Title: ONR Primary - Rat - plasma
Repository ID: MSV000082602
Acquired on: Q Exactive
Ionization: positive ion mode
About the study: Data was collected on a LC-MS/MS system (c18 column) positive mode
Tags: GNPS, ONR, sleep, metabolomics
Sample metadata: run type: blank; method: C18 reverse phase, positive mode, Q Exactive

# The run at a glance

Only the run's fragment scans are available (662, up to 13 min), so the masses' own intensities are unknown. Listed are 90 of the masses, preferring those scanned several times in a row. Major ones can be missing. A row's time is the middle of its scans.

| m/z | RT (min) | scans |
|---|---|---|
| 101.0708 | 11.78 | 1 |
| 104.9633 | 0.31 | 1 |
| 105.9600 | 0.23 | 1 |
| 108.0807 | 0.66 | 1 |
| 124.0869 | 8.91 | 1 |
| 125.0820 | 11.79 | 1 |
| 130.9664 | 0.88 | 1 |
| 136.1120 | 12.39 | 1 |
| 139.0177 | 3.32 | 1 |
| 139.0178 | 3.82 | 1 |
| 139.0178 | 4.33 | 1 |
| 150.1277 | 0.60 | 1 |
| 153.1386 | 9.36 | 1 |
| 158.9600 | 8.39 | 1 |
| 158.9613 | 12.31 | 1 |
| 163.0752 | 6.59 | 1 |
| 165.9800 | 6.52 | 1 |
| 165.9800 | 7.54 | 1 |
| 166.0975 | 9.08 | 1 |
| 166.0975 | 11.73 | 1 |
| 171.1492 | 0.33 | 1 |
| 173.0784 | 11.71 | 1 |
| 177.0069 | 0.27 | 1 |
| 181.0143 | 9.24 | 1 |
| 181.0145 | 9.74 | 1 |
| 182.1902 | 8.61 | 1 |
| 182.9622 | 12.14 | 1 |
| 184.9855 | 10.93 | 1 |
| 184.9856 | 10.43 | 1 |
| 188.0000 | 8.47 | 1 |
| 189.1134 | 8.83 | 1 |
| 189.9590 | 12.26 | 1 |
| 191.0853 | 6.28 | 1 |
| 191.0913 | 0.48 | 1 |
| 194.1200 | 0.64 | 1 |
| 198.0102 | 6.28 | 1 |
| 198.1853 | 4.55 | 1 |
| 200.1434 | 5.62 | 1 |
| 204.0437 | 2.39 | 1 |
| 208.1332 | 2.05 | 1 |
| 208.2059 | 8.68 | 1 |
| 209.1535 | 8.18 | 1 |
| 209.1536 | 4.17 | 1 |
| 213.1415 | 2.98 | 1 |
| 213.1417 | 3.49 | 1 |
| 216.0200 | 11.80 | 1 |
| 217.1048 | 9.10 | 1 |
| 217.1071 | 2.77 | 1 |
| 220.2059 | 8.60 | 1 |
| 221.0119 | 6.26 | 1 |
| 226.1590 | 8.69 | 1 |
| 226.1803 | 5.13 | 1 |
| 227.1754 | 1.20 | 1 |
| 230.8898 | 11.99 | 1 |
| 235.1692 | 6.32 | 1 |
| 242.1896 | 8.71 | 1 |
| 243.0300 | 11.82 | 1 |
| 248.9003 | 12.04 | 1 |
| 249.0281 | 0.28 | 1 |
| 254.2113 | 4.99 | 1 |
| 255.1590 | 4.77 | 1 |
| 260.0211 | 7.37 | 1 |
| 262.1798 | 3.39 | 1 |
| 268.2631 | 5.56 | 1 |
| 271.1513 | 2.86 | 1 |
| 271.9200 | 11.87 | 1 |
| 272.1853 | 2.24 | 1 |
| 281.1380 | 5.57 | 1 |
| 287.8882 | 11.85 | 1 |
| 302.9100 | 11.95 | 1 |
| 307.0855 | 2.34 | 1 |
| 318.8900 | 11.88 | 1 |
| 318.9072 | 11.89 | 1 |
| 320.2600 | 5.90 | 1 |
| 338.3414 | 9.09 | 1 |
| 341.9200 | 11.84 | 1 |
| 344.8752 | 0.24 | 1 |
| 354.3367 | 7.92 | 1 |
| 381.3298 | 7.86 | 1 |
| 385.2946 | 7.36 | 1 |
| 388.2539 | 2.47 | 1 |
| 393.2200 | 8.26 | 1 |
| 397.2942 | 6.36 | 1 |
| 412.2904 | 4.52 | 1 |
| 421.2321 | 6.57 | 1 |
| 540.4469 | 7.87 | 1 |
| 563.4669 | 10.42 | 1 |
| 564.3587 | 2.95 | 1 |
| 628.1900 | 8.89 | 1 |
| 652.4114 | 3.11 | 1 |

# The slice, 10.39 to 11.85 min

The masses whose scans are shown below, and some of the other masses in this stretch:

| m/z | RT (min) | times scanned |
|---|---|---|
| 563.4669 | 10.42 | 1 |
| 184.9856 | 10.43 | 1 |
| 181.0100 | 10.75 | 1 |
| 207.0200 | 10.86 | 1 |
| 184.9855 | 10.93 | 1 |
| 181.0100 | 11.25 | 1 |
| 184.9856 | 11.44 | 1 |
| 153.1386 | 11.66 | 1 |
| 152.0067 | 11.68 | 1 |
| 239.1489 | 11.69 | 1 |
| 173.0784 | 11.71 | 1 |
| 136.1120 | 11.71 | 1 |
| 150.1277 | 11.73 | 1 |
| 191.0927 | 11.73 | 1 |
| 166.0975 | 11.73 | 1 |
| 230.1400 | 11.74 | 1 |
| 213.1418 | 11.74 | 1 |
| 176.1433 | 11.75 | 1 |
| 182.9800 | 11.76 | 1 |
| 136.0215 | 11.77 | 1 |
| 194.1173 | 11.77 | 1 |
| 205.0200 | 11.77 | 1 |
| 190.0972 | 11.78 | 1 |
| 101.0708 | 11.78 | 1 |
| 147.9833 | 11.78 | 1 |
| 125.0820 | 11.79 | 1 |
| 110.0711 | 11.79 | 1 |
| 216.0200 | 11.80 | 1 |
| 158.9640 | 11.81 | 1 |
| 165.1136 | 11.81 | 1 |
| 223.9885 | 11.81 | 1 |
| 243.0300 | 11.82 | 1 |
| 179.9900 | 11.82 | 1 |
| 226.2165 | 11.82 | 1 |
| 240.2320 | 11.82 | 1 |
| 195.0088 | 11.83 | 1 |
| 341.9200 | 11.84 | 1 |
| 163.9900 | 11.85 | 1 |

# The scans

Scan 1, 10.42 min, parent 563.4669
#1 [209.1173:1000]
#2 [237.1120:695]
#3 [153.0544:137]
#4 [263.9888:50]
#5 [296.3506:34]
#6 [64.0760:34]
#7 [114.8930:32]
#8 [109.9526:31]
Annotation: Composition C35H63O5+; not identified further.

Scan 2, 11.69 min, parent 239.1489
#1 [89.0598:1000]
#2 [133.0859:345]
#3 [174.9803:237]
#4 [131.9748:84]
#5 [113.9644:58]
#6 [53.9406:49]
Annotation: Likely pentaethylene glycol, OCCOCCOCCOCCOCCO (C10H22O6, [M+H]+).
Candidates for C10H22O6 [M+H]+, with the chance of each: pentaethylene glycol, OCCOCCOCCOCCOCCO 77%; not listed 23%

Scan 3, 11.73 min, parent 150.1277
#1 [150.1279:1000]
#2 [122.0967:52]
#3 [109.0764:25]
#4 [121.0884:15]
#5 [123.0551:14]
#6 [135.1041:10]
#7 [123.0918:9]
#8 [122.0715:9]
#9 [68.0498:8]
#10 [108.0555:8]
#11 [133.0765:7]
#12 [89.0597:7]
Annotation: Peaks explained: 122.0967 C8H12N+, 68.0498 C4H6N+. Composition C10H16N+; not identified further.

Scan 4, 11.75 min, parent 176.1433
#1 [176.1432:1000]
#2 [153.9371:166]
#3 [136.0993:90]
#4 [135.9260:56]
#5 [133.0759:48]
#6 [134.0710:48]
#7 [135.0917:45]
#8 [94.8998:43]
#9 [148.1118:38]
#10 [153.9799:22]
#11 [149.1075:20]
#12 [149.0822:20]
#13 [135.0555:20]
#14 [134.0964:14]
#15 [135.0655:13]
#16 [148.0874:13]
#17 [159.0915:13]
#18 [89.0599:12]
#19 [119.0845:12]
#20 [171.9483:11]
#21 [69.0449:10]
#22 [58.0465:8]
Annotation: Neutral losses: C2H4 to 148.1118. Ion formula probably C12H18N+. This scan alone may not settle the call.

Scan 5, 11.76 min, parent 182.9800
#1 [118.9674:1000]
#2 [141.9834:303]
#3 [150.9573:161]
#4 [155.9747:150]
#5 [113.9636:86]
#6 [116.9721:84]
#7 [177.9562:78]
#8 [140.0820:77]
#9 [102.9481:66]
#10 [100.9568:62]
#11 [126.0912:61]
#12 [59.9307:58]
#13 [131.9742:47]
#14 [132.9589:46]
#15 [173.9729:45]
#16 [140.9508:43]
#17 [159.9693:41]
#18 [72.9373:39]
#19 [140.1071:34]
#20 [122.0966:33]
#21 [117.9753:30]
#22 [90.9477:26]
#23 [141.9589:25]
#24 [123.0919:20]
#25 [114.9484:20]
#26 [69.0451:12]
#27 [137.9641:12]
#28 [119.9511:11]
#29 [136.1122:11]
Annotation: Reads as inorganic or metal-containing ion.

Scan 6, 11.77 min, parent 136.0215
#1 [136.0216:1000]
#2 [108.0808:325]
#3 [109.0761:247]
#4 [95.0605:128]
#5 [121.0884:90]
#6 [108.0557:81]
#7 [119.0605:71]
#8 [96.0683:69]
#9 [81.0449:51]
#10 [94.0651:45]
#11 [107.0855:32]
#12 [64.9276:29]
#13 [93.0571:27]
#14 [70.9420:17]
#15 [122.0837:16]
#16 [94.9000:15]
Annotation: Unknown.

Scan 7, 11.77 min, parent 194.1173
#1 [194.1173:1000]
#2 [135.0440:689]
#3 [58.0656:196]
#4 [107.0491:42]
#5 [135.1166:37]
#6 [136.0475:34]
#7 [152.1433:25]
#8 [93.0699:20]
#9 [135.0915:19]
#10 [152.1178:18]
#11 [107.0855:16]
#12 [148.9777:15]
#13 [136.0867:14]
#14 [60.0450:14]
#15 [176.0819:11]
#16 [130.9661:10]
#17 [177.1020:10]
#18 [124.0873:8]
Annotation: Neutral losses: C3H9N to 135.0440. [M]+ of C11H16NO2; a weak lead is (4-carboxyphenyl)methyl-trimethylazanium, C[N+](C)(C)Cc1ccc(C(=O)O)cc1 or something close to it.
Candidates for C11H16NO2 [M]+, with the chance of each: (4-carboxyphenyl)methyl-trimethylazanium, C[N+](C)(C)Cc1ccc(C(=O)O)cc1 34%; (3-carboxyphenyl)methyl-trimethylazanium, C[N+](C)(C)Cc1cccc(C(=O)O)c1 6%; not listed 60%

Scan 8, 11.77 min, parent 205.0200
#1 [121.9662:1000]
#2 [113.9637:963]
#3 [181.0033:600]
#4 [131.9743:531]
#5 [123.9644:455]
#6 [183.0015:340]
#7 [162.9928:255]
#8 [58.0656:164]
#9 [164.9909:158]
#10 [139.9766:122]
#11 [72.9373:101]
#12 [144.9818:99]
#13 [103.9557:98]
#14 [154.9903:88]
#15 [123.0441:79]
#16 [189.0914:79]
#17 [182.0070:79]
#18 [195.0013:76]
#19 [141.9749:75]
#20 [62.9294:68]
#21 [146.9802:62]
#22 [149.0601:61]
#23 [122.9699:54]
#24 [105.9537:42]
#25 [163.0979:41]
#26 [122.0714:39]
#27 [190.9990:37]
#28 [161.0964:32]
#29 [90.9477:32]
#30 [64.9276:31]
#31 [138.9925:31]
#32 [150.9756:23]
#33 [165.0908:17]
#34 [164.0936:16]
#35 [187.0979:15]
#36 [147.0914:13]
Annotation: Reads as inorganic or metal-containing ion. This scan alone may not settle the call.

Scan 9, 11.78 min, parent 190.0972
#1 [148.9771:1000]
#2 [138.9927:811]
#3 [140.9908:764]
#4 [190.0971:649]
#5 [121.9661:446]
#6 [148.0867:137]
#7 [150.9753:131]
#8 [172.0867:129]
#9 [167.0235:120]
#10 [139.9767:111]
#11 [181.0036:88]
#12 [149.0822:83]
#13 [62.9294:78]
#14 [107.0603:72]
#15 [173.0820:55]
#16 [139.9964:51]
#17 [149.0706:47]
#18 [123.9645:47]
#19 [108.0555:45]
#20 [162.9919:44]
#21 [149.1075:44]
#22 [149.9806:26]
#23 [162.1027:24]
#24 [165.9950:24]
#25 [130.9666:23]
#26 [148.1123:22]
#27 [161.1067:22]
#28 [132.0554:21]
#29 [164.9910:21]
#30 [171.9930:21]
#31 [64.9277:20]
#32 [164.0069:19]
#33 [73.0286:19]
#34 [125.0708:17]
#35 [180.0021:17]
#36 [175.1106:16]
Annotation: Neutral losses: H2O to 172.0867, C2H2O to 148.0867. Ion formula probably C10H12N3O+. This scan alone may not settle the call.

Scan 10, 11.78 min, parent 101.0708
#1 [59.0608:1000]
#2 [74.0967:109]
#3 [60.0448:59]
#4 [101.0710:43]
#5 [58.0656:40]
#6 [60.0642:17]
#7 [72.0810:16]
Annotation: Neutral losses: C2H2O to 59.0608. Ion C4H9N2O+, likely [M+H]+ of C4H8N2O; structure open. Likely class: Carboxylic acids and derivatives.
Candidates for C4H8N2O [M+H]+, with the chance of each: N-(1-aminoethylidene)acetamide, CC(=O)N=C(C)N 20%; N-(methyliminomethyl)acetamide, CN=CNC(C)=O 5%; not listed 75%

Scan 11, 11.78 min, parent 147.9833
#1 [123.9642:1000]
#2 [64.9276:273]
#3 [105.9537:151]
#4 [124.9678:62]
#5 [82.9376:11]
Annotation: Reads as inorganic or metal-containing ion.

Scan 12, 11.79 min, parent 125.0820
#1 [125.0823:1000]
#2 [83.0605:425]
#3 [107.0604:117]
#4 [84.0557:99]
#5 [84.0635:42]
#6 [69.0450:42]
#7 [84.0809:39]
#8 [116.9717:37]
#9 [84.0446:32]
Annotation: Peaks explained: 84.0557 C3H6N3+, 83.0605 C4H7N2+, 69.0450 C3H5N2+. Ion C5H9N4+, likely [M+H]+ of C5H8N4; structure open.
Candidates for C5H8N4 [M+H]+, with the chance of each: 4,6-dimethyl-1,3,5-triazin-2-amine, Cc1nc(C)nc(N)n1 22%; not listed 78%

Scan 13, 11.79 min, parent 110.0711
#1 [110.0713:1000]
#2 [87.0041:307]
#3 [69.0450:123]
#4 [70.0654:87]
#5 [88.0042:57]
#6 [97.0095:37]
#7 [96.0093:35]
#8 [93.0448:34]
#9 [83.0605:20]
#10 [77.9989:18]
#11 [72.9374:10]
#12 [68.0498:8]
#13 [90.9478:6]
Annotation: Neutral losses: NH3 to 93.0448. Composition C5H8N3+; not identified further. This scan alone may not settle the call.

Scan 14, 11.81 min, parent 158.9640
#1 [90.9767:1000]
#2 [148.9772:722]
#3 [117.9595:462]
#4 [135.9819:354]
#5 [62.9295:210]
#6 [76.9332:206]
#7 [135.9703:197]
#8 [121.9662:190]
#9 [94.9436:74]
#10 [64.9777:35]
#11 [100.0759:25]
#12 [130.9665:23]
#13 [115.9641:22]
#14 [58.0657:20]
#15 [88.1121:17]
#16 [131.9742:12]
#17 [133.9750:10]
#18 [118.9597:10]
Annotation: Reads as salt cluster ion.

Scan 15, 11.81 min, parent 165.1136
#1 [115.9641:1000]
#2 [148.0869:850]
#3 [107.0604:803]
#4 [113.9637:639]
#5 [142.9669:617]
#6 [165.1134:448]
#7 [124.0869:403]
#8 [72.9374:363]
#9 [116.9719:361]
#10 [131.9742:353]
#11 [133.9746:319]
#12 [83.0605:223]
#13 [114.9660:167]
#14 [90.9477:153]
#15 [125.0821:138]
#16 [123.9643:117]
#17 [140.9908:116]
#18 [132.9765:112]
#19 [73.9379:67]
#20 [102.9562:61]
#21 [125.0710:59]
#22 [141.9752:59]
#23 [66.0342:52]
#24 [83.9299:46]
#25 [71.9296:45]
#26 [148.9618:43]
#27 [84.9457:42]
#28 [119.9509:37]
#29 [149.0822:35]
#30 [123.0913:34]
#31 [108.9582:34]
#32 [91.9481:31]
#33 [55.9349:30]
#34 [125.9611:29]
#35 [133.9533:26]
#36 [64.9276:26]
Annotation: Neutral losses: NH3 to 148.0869. Fragment formulas: 148.0869 C8H10N3+, 107.0604 C6H7N2+. Ion formula probably C8H13N4+. Some main peaks are unassigned, so the spectrum may be mixed.

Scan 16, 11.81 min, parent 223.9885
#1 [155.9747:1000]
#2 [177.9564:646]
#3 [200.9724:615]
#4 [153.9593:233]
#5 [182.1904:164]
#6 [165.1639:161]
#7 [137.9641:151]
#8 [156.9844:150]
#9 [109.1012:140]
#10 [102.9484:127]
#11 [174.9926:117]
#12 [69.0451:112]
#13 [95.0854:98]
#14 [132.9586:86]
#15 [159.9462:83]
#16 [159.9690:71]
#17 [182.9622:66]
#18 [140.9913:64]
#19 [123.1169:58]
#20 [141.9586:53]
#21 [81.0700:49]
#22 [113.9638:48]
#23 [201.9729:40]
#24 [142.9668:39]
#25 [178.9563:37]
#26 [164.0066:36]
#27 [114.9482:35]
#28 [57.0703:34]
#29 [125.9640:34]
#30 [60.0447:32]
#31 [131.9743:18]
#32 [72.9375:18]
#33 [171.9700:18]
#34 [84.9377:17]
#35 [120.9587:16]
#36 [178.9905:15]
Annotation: Reads as inorganic or metal-containing ion.

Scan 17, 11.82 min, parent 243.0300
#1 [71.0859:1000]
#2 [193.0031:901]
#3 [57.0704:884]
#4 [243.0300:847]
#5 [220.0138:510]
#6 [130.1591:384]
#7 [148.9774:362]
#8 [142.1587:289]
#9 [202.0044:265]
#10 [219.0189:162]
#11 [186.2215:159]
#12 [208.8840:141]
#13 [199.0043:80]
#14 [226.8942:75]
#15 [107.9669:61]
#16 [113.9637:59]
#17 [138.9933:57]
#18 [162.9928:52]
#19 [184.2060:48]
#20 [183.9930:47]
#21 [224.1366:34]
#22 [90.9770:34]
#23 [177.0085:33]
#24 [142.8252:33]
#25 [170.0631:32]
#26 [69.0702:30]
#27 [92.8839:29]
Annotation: Reads as iron adduct ion (FeC7H13N3O3+). This scan alone may not settle the call.

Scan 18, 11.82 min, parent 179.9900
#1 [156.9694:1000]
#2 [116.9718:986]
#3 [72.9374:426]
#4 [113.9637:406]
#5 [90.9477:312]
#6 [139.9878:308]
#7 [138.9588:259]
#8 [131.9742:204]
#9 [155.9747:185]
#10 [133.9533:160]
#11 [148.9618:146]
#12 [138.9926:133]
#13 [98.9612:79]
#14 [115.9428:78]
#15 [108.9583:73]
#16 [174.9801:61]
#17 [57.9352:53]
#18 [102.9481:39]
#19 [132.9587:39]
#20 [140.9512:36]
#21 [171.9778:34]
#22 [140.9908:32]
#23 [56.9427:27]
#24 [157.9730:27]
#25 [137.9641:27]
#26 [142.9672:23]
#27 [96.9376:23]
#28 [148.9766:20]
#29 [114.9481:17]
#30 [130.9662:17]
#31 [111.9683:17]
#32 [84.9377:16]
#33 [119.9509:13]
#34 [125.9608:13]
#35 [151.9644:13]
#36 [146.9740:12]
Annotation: Reads as inorganic or metal-containing ion.

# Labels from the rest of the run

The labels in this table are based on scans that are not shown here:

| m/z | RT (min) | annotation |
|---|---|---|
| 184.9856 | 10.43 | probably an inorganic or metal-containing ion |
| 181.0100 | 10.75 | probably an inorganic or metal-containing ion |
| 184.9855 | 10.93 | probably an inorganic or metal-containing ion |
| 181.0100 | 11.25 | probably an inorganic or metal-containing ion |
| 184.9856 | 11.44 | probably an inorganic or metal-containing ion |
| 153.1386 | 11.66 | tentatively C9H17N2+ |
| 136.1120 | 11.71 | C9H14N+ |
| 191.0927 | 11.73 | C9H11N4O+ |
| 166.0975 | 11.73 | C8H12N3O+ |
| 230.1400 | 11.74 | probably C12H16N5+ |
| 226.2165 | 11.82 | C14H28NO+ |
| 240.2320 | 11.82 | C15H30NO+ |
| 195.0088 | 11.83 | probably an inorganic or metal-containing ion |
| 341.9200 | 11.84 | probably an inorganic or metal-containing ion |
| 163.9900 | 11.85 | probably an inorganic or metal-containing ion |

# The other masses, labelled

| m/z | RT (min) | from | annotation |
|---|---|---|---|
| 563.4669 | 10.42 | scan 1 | C35H63O5+ |
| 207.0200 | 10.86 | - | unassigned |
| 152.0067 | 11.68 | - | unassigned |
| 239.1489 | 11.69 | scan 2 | likely pentaethylene glycol, C10H22O6 [M+H]+, usually a lab contaminant |
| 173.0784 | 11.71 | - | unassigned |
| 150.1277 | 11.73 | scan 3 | C10H16N+ |
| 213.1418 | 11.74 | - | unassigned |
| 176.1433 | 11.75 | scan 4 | tentatively C12H18N+ |
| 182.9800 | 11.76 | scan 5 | probably an inorganic or metal-containing ion |
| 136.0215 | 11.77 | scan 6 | unassigned |
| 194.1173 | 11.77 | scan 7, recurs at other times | tentatively (4-carboxyphenyl)methyl-trimethylazanium or an isomer, C11H16NO2 [M]+, usually a lab contaminant (perhaps background, or a peak's tail) |
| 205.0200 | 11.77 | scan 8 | probably an inorganic or metal-containing ion |
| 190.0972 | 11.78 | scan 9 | tentatively C10H12N3O+ |
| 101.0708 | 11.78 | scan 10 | probably C4H8N2O [M+H]+ |
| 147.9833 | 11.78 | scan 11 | probably an inorganic or metal-containing ion |
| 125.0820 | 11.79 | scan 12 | probably C5H8N4 [M+H]+ |
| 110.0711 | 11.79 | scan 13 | probably C5H8N3+ |
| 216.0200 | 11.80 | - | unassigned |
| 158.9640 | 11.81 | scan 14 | probably a salt cluster ion |
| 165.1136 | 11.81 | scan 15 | tentatively C8H13N4+ (the spectrum may be mixed) |
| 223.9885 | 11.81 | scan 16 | probably an inorganic or metal-containing ion |
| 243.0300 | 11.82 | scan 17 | probably an iron adduct ion |
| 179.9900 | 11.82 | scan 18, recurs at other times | probably an inorganic or metal-containing ion (perhaps background, or a peak's tail) |